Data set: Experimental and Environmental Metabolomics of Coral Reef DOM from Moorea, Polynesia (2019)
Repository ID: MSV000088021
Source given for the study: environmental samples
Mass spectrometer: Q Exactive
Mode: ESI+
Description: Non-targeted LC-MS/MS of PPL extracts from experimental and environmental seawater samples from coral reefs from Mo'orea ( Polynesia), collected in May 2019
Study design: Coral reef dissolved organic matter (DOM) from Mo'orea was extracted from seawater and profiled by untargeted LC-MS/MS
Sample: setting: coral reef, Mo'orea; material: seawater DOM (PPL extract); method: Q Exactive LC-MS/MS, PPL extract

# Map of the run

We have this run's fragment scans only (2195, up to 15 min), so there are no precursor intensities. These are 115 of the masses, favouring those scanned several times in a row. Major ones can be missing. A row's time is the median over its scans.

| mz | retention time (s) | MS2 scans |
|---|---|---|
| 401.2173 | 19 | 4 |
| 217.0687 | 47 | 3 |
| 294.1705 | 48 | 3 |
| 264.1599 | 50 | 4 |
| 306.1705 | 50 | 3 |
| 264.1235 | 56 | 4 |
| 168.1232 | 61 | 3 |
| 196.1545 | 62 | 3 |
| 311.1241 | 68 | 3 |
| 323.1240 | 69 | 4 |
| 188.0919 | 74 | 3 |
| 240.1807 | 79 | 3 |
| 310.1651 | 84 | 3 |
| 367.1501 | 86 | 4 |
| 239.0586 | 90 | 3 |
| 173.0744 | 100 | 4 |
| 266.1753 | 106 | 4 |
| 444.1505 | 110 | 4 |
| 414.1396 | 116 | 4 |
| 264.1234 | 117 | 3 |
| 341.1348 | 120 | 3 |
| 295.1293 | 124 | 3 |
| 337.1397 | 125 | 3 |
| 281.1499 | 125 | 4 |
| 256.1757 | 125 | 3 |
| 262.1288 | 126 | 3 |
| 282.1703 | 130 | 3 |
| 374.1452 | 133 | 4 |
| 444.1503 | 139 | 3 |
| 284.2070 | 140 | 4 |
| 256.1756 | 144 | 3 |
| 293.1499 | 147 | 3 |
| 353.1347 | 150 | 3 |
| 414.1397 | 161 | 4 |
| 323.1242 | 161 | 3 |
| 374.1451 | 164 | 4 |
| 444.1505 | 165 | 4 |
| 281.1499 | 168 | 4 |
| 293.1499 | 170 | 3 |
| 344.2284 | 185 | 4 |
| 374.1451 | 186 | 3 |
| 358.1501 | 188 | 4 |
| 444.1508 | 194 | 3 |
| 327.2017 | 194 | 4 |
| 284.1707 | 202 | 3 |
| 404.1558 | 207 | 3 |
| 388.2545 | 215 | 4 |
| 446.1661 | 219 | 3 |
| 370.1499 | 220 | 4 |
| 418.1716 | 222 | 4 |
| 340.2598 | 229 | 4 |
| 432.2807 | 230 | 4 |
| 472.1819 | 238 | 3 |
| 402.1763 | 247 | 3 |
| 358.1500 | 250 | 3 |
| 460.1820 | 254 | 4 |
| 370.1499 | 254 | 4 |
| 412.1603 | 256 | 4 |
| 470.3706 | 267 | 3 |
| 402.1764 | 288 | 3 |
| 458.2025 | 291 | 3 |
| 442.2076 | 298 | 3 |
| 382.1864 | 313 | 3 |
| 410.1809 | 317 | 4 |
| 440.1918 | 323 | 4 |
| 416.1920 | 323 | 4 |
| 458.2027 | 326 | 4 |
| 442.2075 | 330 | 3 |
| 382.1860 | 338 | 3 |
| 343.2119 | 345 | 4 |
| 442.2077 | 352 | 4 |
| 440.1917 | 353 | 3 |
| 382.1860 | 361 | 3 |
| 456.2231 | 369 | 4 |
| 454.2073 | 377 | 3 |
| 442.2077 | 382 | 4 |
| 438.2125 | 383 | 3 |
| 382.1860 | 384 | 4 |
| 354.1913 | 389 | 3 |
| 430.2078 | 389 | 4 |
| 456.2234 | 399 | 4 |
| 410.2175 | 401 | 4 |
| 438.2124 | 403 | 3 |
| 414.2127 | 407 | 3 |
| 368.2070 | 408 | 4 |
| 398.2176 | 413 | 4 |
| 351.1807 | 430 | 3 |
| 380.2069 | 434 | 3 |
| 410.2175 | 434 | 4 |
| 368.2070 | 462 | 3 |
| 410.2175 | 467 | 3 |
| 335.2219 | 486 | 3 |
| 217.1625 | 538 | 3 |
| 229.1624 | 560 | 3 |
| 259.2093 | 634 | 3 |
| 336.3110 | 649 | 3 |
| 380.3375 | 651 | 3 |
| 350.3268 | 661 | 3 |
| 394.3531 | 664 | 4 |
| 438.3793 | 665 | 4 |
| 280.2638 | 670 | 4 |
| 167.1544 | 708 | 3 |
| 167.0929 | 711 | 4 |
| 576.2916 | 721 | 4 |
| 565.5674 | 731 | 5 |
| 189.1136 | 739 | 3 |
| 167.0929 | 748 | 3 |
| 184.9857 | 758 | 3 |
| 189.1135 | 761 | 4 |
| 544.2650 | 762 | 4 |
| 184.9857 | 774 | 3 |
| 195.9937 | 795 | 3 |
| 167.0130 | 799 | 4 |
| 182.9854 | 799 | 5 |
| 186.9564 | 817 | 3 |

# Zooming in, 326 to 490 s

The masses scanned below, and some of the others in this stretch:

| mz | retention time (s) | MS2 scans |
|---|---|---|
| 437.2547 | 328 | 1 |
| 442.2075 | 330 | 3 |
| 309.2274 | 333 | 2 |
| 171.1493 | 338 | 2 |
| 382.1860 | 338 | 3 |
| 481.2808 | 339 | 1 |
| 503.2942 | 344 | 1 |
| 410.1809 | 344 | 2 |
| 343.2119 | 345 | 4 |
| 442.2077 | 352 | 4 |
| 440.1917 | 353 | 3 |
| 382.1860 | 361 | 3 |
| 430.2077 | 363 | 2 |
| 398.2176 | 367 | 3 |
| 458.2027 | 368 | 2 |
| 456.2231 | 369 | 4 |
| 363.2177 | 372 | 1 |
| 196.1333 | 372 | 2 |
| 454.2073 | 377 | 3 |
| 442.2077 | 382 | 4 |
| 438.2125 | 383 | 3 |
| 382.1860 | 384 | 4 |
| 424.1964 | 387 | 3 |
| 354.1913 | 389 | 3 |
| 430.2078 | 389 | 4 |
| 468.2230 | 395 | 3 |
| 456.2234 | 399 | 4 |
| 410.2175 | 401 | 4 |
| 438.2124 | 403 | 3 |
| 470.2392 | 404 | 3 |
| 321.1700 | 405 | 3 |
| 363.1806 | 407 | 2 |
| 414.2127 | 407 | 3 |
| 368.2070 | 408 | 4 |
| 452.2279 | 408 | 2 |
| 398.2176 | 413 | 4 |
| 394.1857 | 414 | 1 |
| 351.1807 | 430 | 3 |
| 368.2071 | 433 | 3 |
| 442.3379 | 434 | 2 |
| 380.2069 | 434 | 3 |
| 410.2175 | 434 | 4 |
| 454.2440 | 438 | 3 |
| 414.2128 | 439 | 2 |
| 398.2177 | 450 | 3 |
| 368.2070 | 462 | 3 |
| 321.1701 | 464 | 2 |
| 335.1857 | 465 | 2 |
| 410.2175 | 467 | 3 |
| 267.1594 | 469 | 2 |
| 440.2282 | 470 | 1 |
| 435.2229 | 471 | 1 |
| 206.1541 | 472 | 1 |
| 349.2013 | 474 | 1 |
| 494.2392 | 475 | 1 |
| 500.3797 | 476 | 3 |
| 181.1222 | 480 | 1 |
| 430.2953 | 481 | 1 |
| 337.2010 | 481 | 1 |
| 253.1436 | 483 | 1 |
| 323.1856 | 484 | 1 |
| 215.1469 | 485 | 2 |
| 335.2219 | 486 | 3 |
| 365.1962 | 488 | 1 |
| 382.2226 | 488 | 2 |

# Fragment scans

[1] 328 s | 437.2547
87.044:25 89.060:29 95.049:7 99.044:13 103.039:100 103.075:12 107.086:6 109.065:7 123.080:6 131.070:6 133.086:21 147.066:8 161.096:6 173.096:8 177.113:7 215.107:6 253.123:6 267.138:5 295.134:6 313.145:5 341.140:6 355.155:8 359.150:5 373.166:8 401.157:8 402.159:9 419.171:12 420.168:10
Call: Ranked ion formulas (unconfirmed): C24H37O7+, score 0.19. Small ions: 147.066 C6H11O4+, 133.086 C6H13O3+, 131.070 C6H11O3+, 123.080 C8H11O+, 109.065 C7H9O+, 107.086 C8H11+, 103.075 C5H11O2+, 103.039 C4H7O3+, 99.044 C5H7O2+, 95.049 C6H7O+, 89.060 C4H9O2+, 87.044 C4H7O2+. Often a marker: 133.086 (polyethylene glycol unit), 89.060 (polyethylene glycol unit); isomers are possible.

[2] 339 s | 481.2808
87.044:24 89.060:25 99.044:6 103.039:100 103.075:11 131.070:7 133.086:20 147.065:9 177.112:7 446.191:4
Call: Ranked ion formulas (unconfirmed): C26H41O8+, score 0.38. Small ions: 147.065 C6H11O4+, 133.086 C6H13O3+, 131.070 C6H11O3+, 103.075 C5H11O2+, 103.039 C4H7O3+, 99.044 C5H7O2+, 89.060 C4H9O2+, 87.044 C4H7O2+. Often a marker: 133.086 (polyethylene glycol unit), 89.060 (polyethylene glycol unit); isomers are possible.

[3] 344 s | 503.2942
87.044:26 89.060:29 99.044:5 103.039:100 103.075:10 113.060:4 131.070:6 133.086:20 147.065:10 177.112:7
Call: Small ions: 147.065 C6H11O4+, 133.086 C6H13O3+, 131.070 C6H11O3+, 103.075 C5H11O2+, 103.039 C4H7O3+, 89.060 C4H9O2+, 87.044 C4H7O2+. Often a marker: 133.086 (polyethylene glycol unit), 89.060 (polyethylene glycol unit); isomers are possible.

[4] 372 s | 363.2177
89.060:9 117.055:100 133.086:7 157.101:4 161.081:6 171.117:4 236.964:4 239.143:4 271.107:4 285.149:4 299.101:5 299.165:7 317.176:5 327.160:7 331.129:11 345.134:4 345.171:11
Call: Ranked ion formulas (unconfirmed): C21H31O5+, score 0.13. Small ions: 161.081 C7H13O4+, 133.086 C6H13O3+, 117.055 C5H9O3+, 89.060 C4H9O2+.

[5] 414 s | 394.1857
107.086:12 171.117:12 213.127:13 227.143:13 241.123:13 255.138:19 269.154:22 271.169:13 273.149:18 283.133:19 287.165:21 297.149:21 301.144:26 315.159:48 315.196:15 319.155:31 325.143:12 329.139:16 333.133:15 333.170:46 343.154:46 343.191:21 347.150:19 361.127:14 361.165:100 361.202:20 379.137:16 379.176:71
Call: Best ion formula, uncertain: C20H28NO7+.
Fragment ions: m/z 347.150 C19H23O6+ (CH5NO lost); m/z 333.170 C19H25O5+ (CH3NO2 lost); m/z 333.133 C18H21O6+ (C2H7NO lost); m/z 329.139 C19H21O5+; m/z 319.155 C18H23O5+ (C2H5NO2 lost); m/z 315.159 C19H23O4+ (CH5NO3 lost); m/z 301.144 C18H21O4+ (C2H7NO3 lost); m/z 297.149 C19H21O3+; m/z 287.165 C18H23O3+ (C2H5NO4 lost); m/z 283.133 C18H19O3+; m/z 273.149 C17H21O3+ (C3H7NO4 lost); m/z 271.169 C18H23O2+ (C2H5NO5 lost); m/z 269.154 C18H21O2+ (C2H7NO5 lost); m/z 255.138 C17H19O2+ (C3H9NO5 lost); m/z 241.123 C16H17O2+ (C4H11NO5 lost); m/z 227.143 C16H19O+ (C4H9NO6 lost); m/z 213.127 C15H17O+ (C5H11NO6 lost); m/z 171.117 C13H15+; m/z 107.086 C8H11+

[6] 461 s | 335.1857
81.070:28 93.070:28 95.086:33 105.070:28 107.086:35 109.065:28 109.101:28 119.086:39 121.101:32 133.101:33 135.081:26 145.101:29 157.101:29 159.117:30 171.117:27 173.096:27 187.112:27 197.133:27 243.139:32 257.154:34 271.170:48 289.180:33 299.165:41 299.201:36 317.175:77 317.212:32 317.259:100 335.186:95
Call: Ion formula C19H27O5+; adduct and structure open.
Fragment ions: m/z 335.186 precursor; m/z 317.175 C19H25O4+ (H2O lost); m/z 299.165 C19H23O3+ (2 H2O lost); m/z 289.180 C18H25O3+ (CH2O2 lost); m/z 271.170 C18H23O2+ (CH2O2 + H2O lost); m/z 257.154 C17H21O2+ (C2H6O3 lost); m/z 243.139 C16H19O2+ (C3H8O3 lost); m/z 197.133 C15H17+ (C4H10O5 lost); m/z 187.112 C13H15O+ (C6H12O4 lost); m/z 173.096 C12H13O+ (C7H14O4 lost); m/z 171.117 C13H15+ (C6H12O5 lost); m/z 159.117 C12H15+ (C7H12O5 lost); m/z 157.101 C12H13+ (C7H14O5 lost); m/z 145.101 C11H13+ (C8H14O5 lost); m/z 135.081 C9H11O+; m/z 133.101 C10H13+; m/z 121.101 C9H13+; m/z 119.086 C9H11+; m/z 109.101 C8H13+; m/z 109.065 C7H9O+; m/z 107.086 C8H11+; m/z 105.070 C8H9+; m/z 95.086 C7H11+; m/z 93.070 C7H9+; m/z 81.070 C6H9+

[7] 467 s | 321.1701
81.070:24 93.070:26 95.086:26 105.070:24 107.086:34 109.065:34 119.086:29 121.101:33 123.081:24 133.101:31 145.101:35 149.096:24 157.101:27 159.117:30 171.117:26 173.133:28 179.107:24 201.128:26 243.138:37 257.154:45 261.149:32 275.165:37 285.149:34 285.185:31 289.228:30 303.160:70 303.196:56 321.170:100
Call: C18H25O5+; most likely C18H24O5 as [M+H]+. No structure assigned.
Fragment ions: m/z 321.170 precursor; m/z 303.160 C18H23O4+ (H2O lost); m/z 285.149 C18H21O3+ (2 H2O lost); m/z 275.165 C17H23O3+ (CH2O2 lost); m/z 261.149 C16H21O3+ (C2H4O2 lost); m/z 257.154 C17H21O2+ (CH2O2 + H2O lost); m/z 243.138 C16H19O2+ (C2H6O3 lost); m/z 201.128 C14H17O+ (C4H8O4 lost); m/z 179.107 C11H15O2+ (C7H10O3 lost); m/z 173.133 C13H17+ (C5H8O5 lost); m/z 171.117 C13H15+ (C5H10O5 lost); m/z 159.117 C12H15+ (C6H10O5 lost); m/z 157.101 C12H13+ (C6H12O5 lost); m/z 149.096 C10H13O+ (C8H12O4 lost); m/z 145.101 C11H13+ (C7H12O5 lost); m/z 133.101 C10H13+ (C8H12O5 lost); m/z 123.081 C8H11O+ (C10H14O4 lost); m/z 121.101 C9H13+; m/z 119.086 C9H11+; m/z 109.065 C7H9O+; m/z 107.086 C8H11+; m/z 105.070 C8H9+; m/z 95.086 C7H11+; m/z 93.070 C7H9+; m/z 81.070 C6H9+

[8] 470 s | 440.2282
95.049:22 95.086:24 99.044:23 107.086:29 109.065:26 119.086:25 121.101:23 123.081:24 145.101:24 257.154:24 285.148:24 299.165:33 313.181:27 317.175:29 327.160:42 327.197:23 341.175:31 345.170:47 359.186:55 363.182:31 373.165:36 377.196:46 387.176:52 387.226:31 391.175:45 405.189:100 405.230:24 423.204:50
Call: Ion formula C22H34NO8+; adduct and structure open.
Fragment ions: m/z 391.175 C21H27O7+; m/z 387.226 C19H33NO7+•; m/z 377.196 C21H29O6+ (CH5NO2 lost); m/z 373.165 C21H25O6+; m/z 359.186 C21H27O5+; m/z 345.170 C20H25O5+; m/z 341.175 C21H25O4+; m/z 327.160 C20H23O4+; m/z 317.175 C19H25O4+ (C3H9NO4 lost); m/z 313.181 C20H25O3+; m/z 299.165 C19H23O3+; m/z 257.154 C17H21O2+ (C5H13NO6 lost); m/z 145.101 C11H13+; m/z 123.081 C8H11O+; m/z 121.101 C9H13+; m/z 119.086 C9H11+; m/z 109.065 C7H9O+; m/z 107.086 C8H11+; m/z 99.044 C5H7O2+; m/z 95.086 C7H11+; m/z 95.049 C6H7O+

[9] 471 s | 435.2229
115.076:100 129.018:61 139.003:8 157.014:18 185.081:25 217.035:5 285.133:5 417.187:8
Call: C20H35O10+; most likely C20H34O10 as [M+H]+. No structure assigned. Likely class: Carboxylic acids and derivatives.
Fragment ions: m/z 217.035 C8H9O7+; m/z 185.081 C9H13O4+; m/z 157.014 C6H5O5+; m/z 129.018 C5H5O4+; m/z 115.076 C6H11O2+

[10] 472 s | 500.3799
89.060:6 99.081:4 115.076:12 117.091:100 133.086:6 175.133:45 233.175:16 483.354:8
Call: Likely PPG (8), CC(O)COC(C)COC(C)COC(C)COC(C)COC(C)COC(C)COC(C)CO (C24H50O9, [M+NH4]+).
Fragment ions: m/z 483.354 C24H51O9+ (NH3 lost); m/z 233.175 C12H25O4+; m/z 175.133 C9H19O3+; m/z 133.086 C6H13O3+; m/z 117.091 C6H13O2+; m/z 115.076 C6H11O2+; m/z 99.081 C6H11O+; m/z 89.060 C4H9O2+
Possible structures for C24H50O9 [M+NH4]+ (probability): PPG (8), CC(O)COC(C)COC(C)COC(C)COC(C)COC(C)COC(C)COC(C)CO: 0.76; OCCCOCCCOCCCOCCCOCCCOCCCOCCCOCCCO: 0.05; CC(O)COC(C)COC(C)COC(C)COCC(C)OCC(C)OCC(C)OCC(C)O: 0.04; other: 0.15

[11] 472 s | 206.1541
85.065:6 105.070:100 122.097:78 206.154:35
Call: C13H20NO+; most likely C13H19NO as [M+H]+. No structure assigned.
Fragment ions: m/z 206.154 precursor; m/z 122.097 C8H12N+ (C5H8O lost); m/z 105.070 C8H9+ (C5H11NO lost); m/z 85.065 C5H9O+ (C8H11N lost)
Possible structures for C13H19NO [M+H]+ (probability): N-(2-phenylethyl)pentanamide, CCCCC(=O)NCCc1ccccc1: 0.19; 3-methyl-n-(2-phenylethyl)butanamide, CC(C)CC(=O)NCCc1ccccc1: 0.19; 2-Methylbutyric acid 2-phenylethylamide, CCC(C)C(=O)NCCc1ccccc1: 0.03; other: 0.59

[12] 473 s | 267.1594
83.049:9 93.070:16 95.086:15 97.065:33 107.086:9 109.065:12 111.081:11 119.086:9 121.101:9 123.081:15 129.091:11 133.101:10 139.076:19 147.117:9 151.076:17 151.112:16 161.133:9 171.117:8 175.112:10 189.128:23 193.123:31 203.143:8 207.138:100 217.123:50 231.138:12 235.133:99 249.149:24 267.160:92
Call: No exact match. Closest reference: Methyl jasmonate, CCC=CCC1C(=O)CCC1CC(=O)OC ([M+H]+ 225.1485), shifted by +42.0106 (+C2H2O). So [M+H]+ of C15H22O4. The scaffold is a hypothesis.
Fragment ions: m/z 267.160 precursor; m/z 249.149 C15H21O3+ (H2O lost); m/z 235.133 C14H19O3+ (CH4O lost); m/z 231.138 C15H19O2+ (2 H2O lost); m/z 217.123 C14H17O2+; m/z 207.138 C13H19O2+ (C2H4O2 lost); m/z 203.143 C14H19O+ (CH2O2 + H2O lost); m/z 193.123 C12H17O2+ (C3H6O2 lost); m/z 189.128 C13H17O+ (C2H6O3 lost); m/z 175.112 C12H15O+ (C3H8O3 lost); m/z 161.133 C12H17+ (C3H6O4 lost); m/z 151.112 C10H15O+ (C5H8O3 lost); m/z 151.076 C9H11O2+ (C6H12O2 lost); m/z 147.117 C11H15+ (C4H8O4 lost); m/z 139.076 C8H11O2+ (C7H12O2 lost); m/z 133.101 C10H13+ (C5H10O4 lost); m/z 123.081 C8H11O+ (C7H12O3 lost); m/z 121.101 C9H13+ (C6H10O4 lost); m/z 119.086 C9H11+ (C6H12O4 lost); m/z 111.081 C7H11O+ (C8H12O3 lost); m/z 109.065 C7H9O+ (C8H14O3 lost); m/z 107.086 C8H11+ (C7H12O4 lost); m/z 97.065 C6H9O+ (C9H14O3 lost); m/z 95.086 C7H11+ (C8H12O4 lost); m/z 93.070 C7H9+ (C8H14O4 lost); m/z 83.049 C5H7O+ (C10H16O3 lost)

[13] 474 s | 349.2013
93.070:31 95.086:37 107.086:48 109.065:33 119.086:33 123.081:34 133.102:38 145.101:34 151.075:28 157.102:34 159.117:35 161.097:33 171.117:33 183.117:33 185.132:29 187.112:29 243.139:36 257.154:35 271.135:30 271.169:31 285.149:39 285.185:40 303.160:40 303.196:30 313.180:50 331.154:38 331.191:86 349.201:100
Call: C20H29O5+; most likely C20H28O5 as [M+H]+. No structure assigned.
Fragment ions: m/z 349.201 precursor; m/z 331.191 C20H27O4+ (H2O lost); m/z 313.180 C20H25O3+ (2 H2O lost); m/z 303.196 C19H27O3+ (CH2O2 lost); m/z 303.160 C18H23O4+ (C2H6O lost); m/z 285.185 C19H25O2+ (CH2O2 + H2O lost); m/z 285.149 C18H21O3+; m/z 271.169 C18H23O2+ (C2H6O3 lost); m/z 257.154 C17H21O2+ (C3H8O3 lost); m/z 243.139 C16H19O2+ (C4H10O3 lost); m/z 187.112 C13H15O+ (C7H14O4 lost); m/z 185.132 C14H17+ (C6H12O5 lost); m/z 183.117 C14H15+ (C6H14O5 lost); m/z 171.117 C13H15+ (C7H14O5 lost); m/z 161.097 C11H13O+ (C9H16O4 lost); m/z 159.117 C12H15+ (C8H14O5 lost); m/z 157.102 C12H13+ (C8H16O5 lost); m/z 151.075 C9H11O2+ (C11H18O3 lost); m/z 145.101 C11H13+; m/z 133.102 C10H13+; m/z 123.081 C8H11O+; m/z 119.086 C9H11+; m/z 109.065 C7H9O+; m/z 107.086 C8H11+; m/z 95.086 C7H11+; m/z 93.070 C7H9+

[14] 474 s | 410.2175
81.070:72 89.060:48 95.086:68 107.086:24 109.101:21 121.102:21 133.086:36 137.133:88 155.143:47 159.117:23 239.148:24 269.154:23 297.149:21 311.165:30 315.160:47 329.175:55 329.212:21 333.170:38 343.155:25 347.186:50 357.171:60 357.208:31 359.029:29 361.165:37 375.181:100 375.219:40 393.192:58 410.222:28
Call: C21H32NO7+; most likely C21H28O7 as [M+NH4]+. No structure assigned. A better scan would help confirm this.
Fragment ions: m/z 410.222 precursor; m/z 375.181 C21H27O6+ (H2O + NH3 lost); m/z 361.165 C20H25O6+; m/z 357.171 C21H25O5+ (2 H2O + NH3 lost); m/z 347.186 C20H27O5+ (CH5NO2 lost); m/z 343.155 C20H23O5+; m/z 333.170 C19H25O5+ (C2H7NO2 lost); m/z 329.175 C20H25O4+; m/z 315.160 C19H23O4+; m/z 311.165 C20H23O3+; m/z 297.149 C19H21O3+; m/z 269.154 C18H21O2+; m/z 239.148 C10H23O6+ (C11H9NO lost); m/z 159.117 C12H15+; m/z 155.143 C10H19O+; m/z 137.133 C10H17+; m/z 133.086 C6H13O3+; m/z 121.102 C9H13+; m/z 109.101 C8H13+; m/z 107.086 C8H11+; m/z 95.086 C7H11+; m/z 89.060 C4H9O2+; m/z 81.070 C6H9+

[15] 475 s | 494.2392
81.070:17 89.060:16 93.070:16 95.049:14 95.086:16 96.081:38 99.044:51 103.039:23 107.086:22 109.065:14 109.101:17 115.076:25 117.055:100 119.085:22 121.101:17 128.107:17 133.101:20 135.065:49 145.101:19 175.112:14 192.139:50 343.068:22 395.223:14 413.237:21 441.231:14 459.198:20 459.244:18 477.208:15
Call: Best ion formula, uncertain: C25H36NO9+. Another ion of the same compound would help confirm this.
Fragment ions: m/z 192.139 C12H18NO+; m/z 175.112 C12H15O+; m/z 145.101 C11H13+; m/z 135.065 C5H11O4+; m/z 133.101 C10H13+; m/z 128.107 C7H14NO+; m/z 121.101 C9H13+; m/z 119.085 C9H11+; m/z 117.055 C5H9O3+; m/z 115.076 C6H11O2+; m/z 109.101 C8H13+; m/z 109.065 C7H9O+; m/z 107.086 C8H11+; m/z 103.039 C4H7O3+; m/z 99.044 C5H7O2+; m/z 96.081 C6H10N+; m/z 95.086 C7H11+; m/z 95.049 C6H7O+; m/z 93.070 C7H9+; m/z 89.060 C4H9O2+; m/z 81.070 C6H9+

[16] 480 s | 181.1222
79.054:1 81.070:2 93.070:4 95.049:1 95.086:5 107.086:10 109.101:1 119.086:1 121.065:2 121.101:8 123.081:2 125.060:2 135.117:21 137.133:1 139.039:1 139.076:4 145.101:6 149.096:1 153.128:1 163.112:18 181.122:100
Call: Neutral formula C11H16O2 ([M+H]+); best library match Dihydroactinidiolide, SMILES CC1(C)CCCC2(C)OC(=O)C=C12.
Fragment ions: m/z 181.122 precursor; m/z 163.112 C11H15O+ (H2O lost); m/z 153.128 C10H17O+ (CO lost); m/z 145.101 C11H13+ (2 H2O lost); m/z 139.076 C8H11O2+ (C3H6 lost); m/z 137.133 C10H17+ (CO2 lost); m/z 135.117 C10H15+ (CH2O2 lost); m/z 125.060 C7H9O2+ (C4H8 lost); m/z 123.081 C8H11O+ (C3H6O lost); m/z 121.101 C9H13+ (C2H4O2 lost); m/z 121.065 C8H9O+ (C3H8O lost); m/z 119.086 C9H11+ (C2H6O2 lost); m/z 109.101 C8H13+ (C3H4O2 lost); m/z 107.086 C8H11+ (C3H6O2 lost); m/z 95.086 C7H11+ (C4H6O2 lost); m/z 93.070 C7H9+ (C4H8O2 lost); m/z 81.070 C6H9+ (C5H8O2 lost); m/z 79.054 C6H7+ (C5H10O2 lost)

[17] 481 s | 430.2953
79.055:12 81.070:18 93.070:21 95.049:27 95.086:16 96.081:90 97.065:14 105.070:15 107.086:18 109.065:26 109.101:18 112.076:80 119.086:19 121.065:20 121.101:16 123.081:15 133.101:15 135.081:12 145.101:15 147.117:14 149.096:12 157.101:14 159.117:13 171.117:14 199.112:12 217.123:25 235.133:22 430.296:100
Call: Ion formula C26H40NO4+; adduct and structure open.
Fragment ions: m/z 430.296 precursor; m/z 235.133 C14H19O3+ (C12H21NO lost); m/z 217.123 C14H17O2+; m/z 199.112 C14H15O+; m/z 171.117 C13H15+; m/z 159.117 C12H15+; m/z 157.101 C12H13+; m/z 149.096 C10H13O+; m/z 147.117 C11H15+; m/z 145.101 C11H13+; m/z 135.081 C9H11O+; m/z 133.101 C10H13+; m/z 123.081 C8H11O+; m/z 121.101 C9H13+; m/z 121.065 C8H9O+; m/z 119.086 C9H11+; m/z 112.076 C6H10NO+; m/z 109.101 C8H13+; m/z 109.065 C7H9O+; m/z 107.086 C8H11+; m/z 105.070 C8H9+; m/z 97.065 C6H9O+; m/z 96.081 C6H10N+; m/z 95.086 C7H11+; m/z 95.049 C6H7O+; m/z 93.070 C7H9+; m/z 81.070 C6H9+; m/z 79.055 C6H7+

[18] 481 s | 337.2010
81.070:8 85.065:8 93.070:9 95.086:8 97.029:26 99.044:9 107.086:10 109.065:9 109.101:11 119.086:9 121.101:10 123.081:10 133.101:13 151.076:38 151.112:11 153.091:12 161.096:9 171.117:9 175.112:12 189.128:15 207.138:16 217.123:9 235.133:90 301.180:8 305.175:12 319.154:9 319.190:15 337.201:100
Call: Ion formula C19H29O5+; adduct and structure open.
Fragment ions: m/z 337.201 precursor; m/z 319.190 C19H27O4+ (H2O lost); m/z 305.175 C18H25O4+ (CH4O lost); m/z 301.180 C19H25O3+ (2 H2O lost); m/z 235.133 C14H19O3+ (C5H10O2 lost); m/z 217.123 C14H17O2+ (C5H12O3 lost); m/z 207.138 C13H19O2+ (C6H10O3 lost); m/z 189.128 C13H17O+ (C6H12O4 lost); m/z 175.112 C12H15O+ (C7H14O4 lost); m/z 171.117 C13H15+ (C6H14O5 lost); m/z 161.096 C11H13O+ (C8H16O4 lost); m/z 153.091 C9H13O2+ (C10H16O3 lost); m/z 151.112 C10H15O+ (C9H14O4 lost); m/z 151.076 C9H11O2+ (C10H18O3 lost); m/z 133.101 C10H13+; m/z 123.081 C8H11O+; m/z 121.101 C9H13+; m/z 119.086 C9H11+; m/z 109.101 C8H13+; m/z 109.065 C7H9O+; m/z 107.086 C8H11+; m/z 99.044 C5H7O2+; m/z 97.029 C5H5O2+; m/z 95.086 C7H11+; m/z 93.070 C7H9+; m/z 85.065 C5H9O+; m/z 81.070 C6H9+

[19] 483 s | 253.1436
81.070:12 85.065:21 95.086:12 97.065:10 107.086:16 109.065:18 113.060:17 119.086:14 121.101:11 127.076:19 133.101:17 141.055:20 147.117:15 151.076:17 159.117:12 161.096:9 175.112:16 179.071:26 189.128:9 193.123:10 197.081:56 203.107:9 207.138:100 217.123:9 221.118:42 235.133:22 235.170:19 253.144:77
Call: C14H21O4+; most likely C14H20O4 as [M+H]+. No structure assigned.
Fragment ions: m/z 253.144 precursor; m/z 235.133 C14H19O3+ (H2O lost); m/z 221.118 C13H17O3+ (CH4O lost); m/z 217.123 C14H17O2+ (2 H2O lost); m/z 207.138 C13H19O2+ (CH2O2 lost); m/z 203.107 C13H15O2+; m/z 197.081 C10H13O4+ (C4H8 lost); m/z 193.123 C12H17O2+ (C2H4O2 lost); m/z 189.128 C13H17O+ (CH2O2 + H2O lost); m/z 179.071 C10H11O3+ (C4H10O lost); m/z 175.112 C12H15O+ (C2H6O3 lost); m/z 161.096 C11H13O+ (C3H8O3 lost); m/z 159.117 C12H15+ (C2H6O4 lost); m/z 151.076 C9H11O2+ (C5H10O2 lost); m/z 147.117 C11H15+ (C3H6O4 lost); m/z 141.055 C7H9O3+ (C7H12O lost); m/z 133.101 C10H13+ (C4H8O4 lost); m/z 127.076 C7H11O2+ (C7H10O2 lost); m/z 121.101 C9H13+ (C5H8O4 lost); m/z 119.086 C9H11+ (C5H10O4 lost); m/z 113.060 C6H9O2+ (C8H12O2 lost); m/z 109.065 C7H9O+ (C7H12O3 lost); m/z 107.086 C8H11+ (C6H10O4 lost); m/z 97.065 C6H9O+ (C8H12O3 lost); m/z 95.086 C7H11+ (C7H10O4 lost); m/z 85.065 C5H9O+ (C9H12O3 lost); m/z 81.070 C6H9+ (C8H12O4 lost)

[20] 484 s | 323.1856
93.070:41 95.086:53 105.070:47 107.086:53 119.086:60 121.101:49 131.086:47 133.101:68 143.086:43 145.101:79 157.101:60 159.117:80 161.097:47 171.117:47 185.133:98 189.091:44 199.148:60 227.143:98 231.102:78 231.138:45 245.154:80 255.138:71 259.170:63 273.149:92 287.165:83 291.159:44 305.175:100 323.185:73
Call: C18H27O5+; most likely C18H26O5 as [M+H]+. No structure assigned.
Fragment ions: m/z 323.185 precursor; m/z 305.175 C18H25O4+ (H2O lost); m/z 291.159 C17H23O4+ (CH4O lost); m/z 287.165 C18H23O3+ (2 H2O lost); m/z 273.149 C17H21O3+; m/z 259.170 C17H23O2+ (CH2O2 + H2O lost); m/z 255.138 C17H19O2+; m/z 245.154 C16H21O2+ (C2H6O3 lost); m/z 231.138 C15H19O2+ (C3H8O3 lost); m/z 227.143 C16H19O+; m/z 199.148 C15H19+ (C3H8O5 lost); m/z 189.091 C12H13O2+ (C6H14O3 lost); m/z 185.133 C14H17+ (C4H10O5 lost); m/z 171.117 C13H15+ (C5H12O5 lost); m/z 161.097 C11H13O+ (C7H14O4 lost); m/z 159.117 C12H15+ (C6H12O5 lost); m/z 157.101 C12H13+ (C6H14O5 lost); m/z 145.101 C11H13+ (C7H14O5 lost); m/z 143.086 C11H11+ (C7H16O5 lost); m/z 133.101 C10H13+ (C8H14O5 lost); m/z 131.086 C10H11+ (C8H16O5 lost); m/z 121.101 C9H13+; m/z 119.086 C9H11+; m/z 107.086 C8H11+; m/z 105.070 C8H9+; m/z 95.086 C7H11+; m/z 93.070 C7H9+

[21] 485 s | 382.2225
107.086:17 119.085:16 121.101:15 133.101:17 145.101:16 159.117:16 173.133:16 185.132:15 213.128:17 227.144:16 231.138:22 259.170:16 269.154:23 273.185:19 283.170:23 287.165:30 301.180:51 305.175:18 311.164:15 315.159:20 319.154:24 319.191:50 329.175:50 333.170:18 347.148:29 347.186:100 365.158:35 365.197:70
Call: C20H32NO6+; most likely C20H28O6 as [M+NH4]+. No structure assigned.
Fragment ions: m/z 365.197 C20H29O6+ (NH3 lost); m/z 347.186 C20H27O5+ (H2O + NH3 lost); m/z 333.170 C19H25O5+; m/z 329.175 C20H25O4+ (2 H2O + NH3 lost); m/z 319.191 C19H27O4+ (CH5NO2 lost); m/z 319.154 C18H23O5+; m/z 315.159 C19H23O4+; m/z 311.164 C20H23O3+; m/z 305.175 C18H25O4+ (C2H7NO2 lost); m/z 301.180 C19H25O3+; m/z 287.165 C18H23O3+; m/z 283.170 C19H23O2+; m/z 273.185 C18H25O2+ (C2H7NO4 lost); m/z 269.154 C18H21O2+; m/z 259.170 C17H23O2+ (C3H9NO4 lost); m/z 231.138 C15H19O2+ (C5H13NO4 lost); m/z 185.132 C14H17+ (C6H15NO6 lost); m/z 173.133 C13H17+; m/z 159.117 C12H15+; m/z 145.101 C11H13+; m/z 133.101 C10H13+; m/z 121.101 C9H13+; m/z 119.085 C9H11+; m/z 107.086 C8H11+

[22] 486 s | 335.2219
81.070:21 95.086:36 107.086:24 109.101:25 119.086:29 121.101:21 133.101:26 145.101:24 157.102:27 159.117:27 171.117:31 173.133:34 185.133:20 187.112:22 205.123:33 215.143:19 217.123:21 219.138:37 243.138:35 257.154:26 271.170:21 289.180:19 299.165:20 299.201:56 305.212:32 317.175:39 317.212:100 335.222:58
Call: Ion formula C20H31O4+; adduct and structure open.
Fragment ions: m/z 335.222 precursor; m/z 317.212 C20H29O3+ (H2O lost); m/z 305.212 C19H29O3+ (CH2O lost); m/z 299.201 C20H27O2+ (2 H2O lost); m/z 289.180 C18H25O3+ (C2H6O lost); m/z 271.170 C18H23O2+; m/z 257.154 C17H21O2+; m/z 219.138 C14H19O2+ (C6H12O2 lost); m/z 217.123 C14H17O2+ (C6H14O2 lost); m/z 215.143 C15H19O+ (C5H12O3 lost); m/z 205.123 C13H17O2+ (C7H14O2 lost); m/z 187.112 C13H15O+ (C7H16O3 lost); m/z 185.133 C14H17+ (C6H14O4 lost); m/z 173.133 C13H17+ (C7H14O4 lost); m/z 171.117 C13H15+ (C7H16O4 lost); m/z 159.117 C12H15+ (C8H16O4 lost); m/z 157.102 C12H13+ (C8H18O4 lost); m/z 145.101 C11H13+ (C9H18O4 lost); m/z 133.101 C10H13+; m/z 121.101 C9H13+; m/z 119.086 C9H11+; m/z 109.101 C8H13+; m/z 107.086 C8H11+; m/z 95.086 C7H11+; m/z 81.070 C6H9+
Possible structures for C20H30O4 [M+H]+ (probability): 18-deoxy-portulide, CC1CCC23COC(=O)C2=CCCC3C1(C)CCC(=CCO)CO: 0.06; 13S,3beta,19-dihydroxylabda-8(17),11E-dien-16,15-olide, C=C1CCC2C(C)(CO)C(O)CCC2(C)C1C=CC1CCOC1=O: 0.04; other: 0.90

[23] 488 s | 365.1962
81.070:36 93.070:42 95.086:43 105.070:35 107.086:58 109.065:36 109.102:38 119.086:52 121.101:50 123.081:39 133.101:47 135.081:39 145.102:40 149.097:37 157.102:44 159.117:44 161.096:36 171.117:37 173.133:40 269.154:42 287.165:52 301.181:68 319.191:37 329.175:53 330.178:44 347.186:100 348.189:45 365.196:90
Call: Elutes with scan 21, and the two masses fit one molecule, C20H28O6, as [M+NH4]+ there and [M+H]+ here. So this ion is probably C20H29O6+.
Fragment ions: m/z 365.196 precursor; m/z 347.186 C20H27O5+ (H2O lost); m/z 329.175 C20H25O4+ (2 H2O lost); m/z 319.191 C19H27O4+ (CH2O2 lost); m/z 301.181 C19H25O3+ (CH2O2 + H2O lost); m/z 287.165 C18H23O3+ (C2H6O3 lost); m/z 269.154 C18H21O2+; m/z 173.133 C13H17+ (C7H12O6 lost); m/z 171.117 C13H15+ (C7H14O6 lost); m/z 161.096 C11H13O+; m/z 159.117 C12H15+; m/z 157.102 C12H13+; m/z 149.097 C10H13O+; m/z 145.102 C11H13+; m/z 135.081 C9H11O+; m/z 133.101 C10H13+; m/z 123.081 C8H11O+; m/z 121.101 C9H13+; m/z 119.086 C9H11+; m/z 109.102 C8H13+; m/z 109.065 C7H9O+; m/z 107.086 C8H11+; m/z 105.070 C8H9+; m/z 95.086 C7H11+; m/z 93.070 C7H9+; m/z 81.070 C6H9+

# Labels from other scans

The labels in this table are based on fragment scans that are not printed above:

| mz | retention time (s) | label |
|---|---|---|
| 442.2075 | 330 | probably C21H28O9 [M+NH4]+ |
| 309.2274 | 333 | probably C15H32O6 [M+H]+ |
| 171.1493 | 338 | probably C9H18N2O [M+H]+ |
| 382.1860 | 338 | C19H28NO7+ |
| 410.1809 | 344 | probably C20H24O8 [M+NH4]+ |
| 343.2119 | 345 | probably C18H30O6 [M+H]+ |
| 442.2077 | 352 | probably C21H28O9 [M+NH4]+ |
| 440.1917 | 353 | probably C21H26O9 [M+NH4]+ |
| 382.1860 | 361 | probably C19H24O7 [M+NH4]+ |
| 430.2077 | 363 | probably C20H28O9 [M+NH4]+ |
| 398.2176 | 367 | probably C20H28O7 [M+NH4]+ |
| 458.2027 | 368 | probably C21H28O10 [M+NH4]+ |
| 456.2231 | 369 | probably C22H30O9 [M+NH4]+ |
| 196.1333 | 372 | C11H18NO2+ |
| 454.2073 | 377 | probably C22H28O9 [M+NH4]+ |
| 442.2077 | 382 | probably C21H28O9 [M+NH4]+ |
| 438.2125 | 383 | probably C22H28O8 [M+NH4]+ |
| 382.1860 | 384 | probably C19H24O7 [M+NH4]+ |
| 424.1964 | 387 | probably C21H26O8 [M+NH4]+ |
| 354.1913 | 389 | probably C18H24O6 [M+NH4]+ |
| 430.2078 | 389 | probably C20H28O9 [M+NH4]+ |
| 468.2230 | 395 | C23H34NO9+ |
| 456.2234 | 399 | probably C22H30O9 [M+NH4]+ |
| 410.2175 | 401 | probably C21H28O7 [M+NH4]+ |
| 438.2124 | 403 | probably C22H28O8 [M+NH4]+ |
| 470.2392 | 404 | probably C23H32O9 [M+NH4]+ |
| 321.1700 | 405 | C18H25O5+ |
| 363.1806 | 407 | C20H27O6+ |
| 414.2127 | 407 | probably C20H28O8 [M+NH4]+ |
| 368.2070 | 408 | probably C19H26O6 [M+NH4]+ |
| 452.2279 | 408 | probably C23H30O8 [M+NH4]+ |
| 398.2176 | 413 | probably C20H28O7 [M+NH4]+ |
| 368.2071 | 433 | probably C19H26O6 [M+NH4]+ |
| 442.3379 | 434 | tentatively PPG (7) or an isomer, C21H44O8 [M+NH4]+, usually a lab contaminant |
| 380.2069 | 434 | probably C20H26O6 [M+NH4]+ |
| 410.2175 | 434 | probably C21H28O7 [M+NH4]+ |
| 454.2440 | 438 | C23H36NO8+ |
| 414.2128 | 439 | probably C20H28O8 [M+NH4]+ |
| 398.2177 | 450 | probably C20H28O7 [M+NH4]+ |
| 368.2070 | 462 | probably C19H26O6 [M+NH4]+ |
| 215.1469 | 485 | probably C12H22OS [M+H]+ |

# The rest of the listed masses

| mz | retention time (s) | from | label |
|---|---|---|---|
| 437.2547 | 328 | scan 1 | unlabelled |
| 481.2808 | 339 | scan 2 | unlabelled |
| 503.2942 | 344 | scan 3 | unlabelled |
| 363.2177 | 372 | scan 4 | unlabelled |
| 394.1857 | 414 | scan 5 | tentatively C20H28NO7+ |
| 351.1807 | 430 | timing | probably [M+H]+ of the molecule that gives 368.2071 (C19H26O6) |
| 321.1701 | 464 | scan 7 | probably C18H24O5 [M+H]+ |
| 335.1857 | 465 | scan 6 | C19H27O5+ |
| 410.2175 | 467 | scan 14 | probably C21H28O7 [M+NH4]+ |
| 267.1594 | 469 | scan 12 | probably C15H22O4 [M+H]+ |
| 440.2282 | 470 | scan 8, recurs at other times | C22H34NO8+ (perhaps background, or a peak's tail) |
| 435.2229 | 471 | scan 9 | probably C20H34O10 [M+H]+ |
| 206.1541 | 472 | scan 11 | probably C13H19NO [M+H]+ |
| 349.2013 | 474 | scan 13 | probably C20H28O5 [M+H]+ |
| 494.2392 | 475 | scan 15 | tentatively C25H36NO9+ |
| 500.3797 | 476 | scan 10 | likely PPG (8), C24H50O9 [M+NH4]+, usually a lab contaminant |
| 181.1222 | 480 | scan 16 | putatively Dihydroactinidiolide, C11H16O2 [M+H]+ |
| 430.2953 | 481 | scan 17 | C26H40NO4+ |
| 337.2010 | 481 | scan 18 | C19H29O5+ |
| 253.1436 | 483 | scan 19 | probably C14H20O4 [M+H]+ |
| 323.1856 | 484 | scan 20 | probably C18H26O5 [M+H]+ |
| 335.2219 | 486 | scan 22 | C20H31O4+ |
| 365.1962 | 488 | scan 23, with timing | probably [M+H]+ of the molecule that gives 382.2226 (C20H28O6) |
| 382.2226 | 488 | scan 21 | probably C20H28O6 [M+NH4]+ |

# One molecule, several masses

- At 433 s, 2 masses probably come from one molecule, C19H26O6: 368.2071 [M+NH4]+ and 351.1807 [M+H]+.
- At 488 s, 2 masses probably come from one molecule, C20H28O6: 382.2226 [M+NH4]+ and 365.1962 [M+H]+.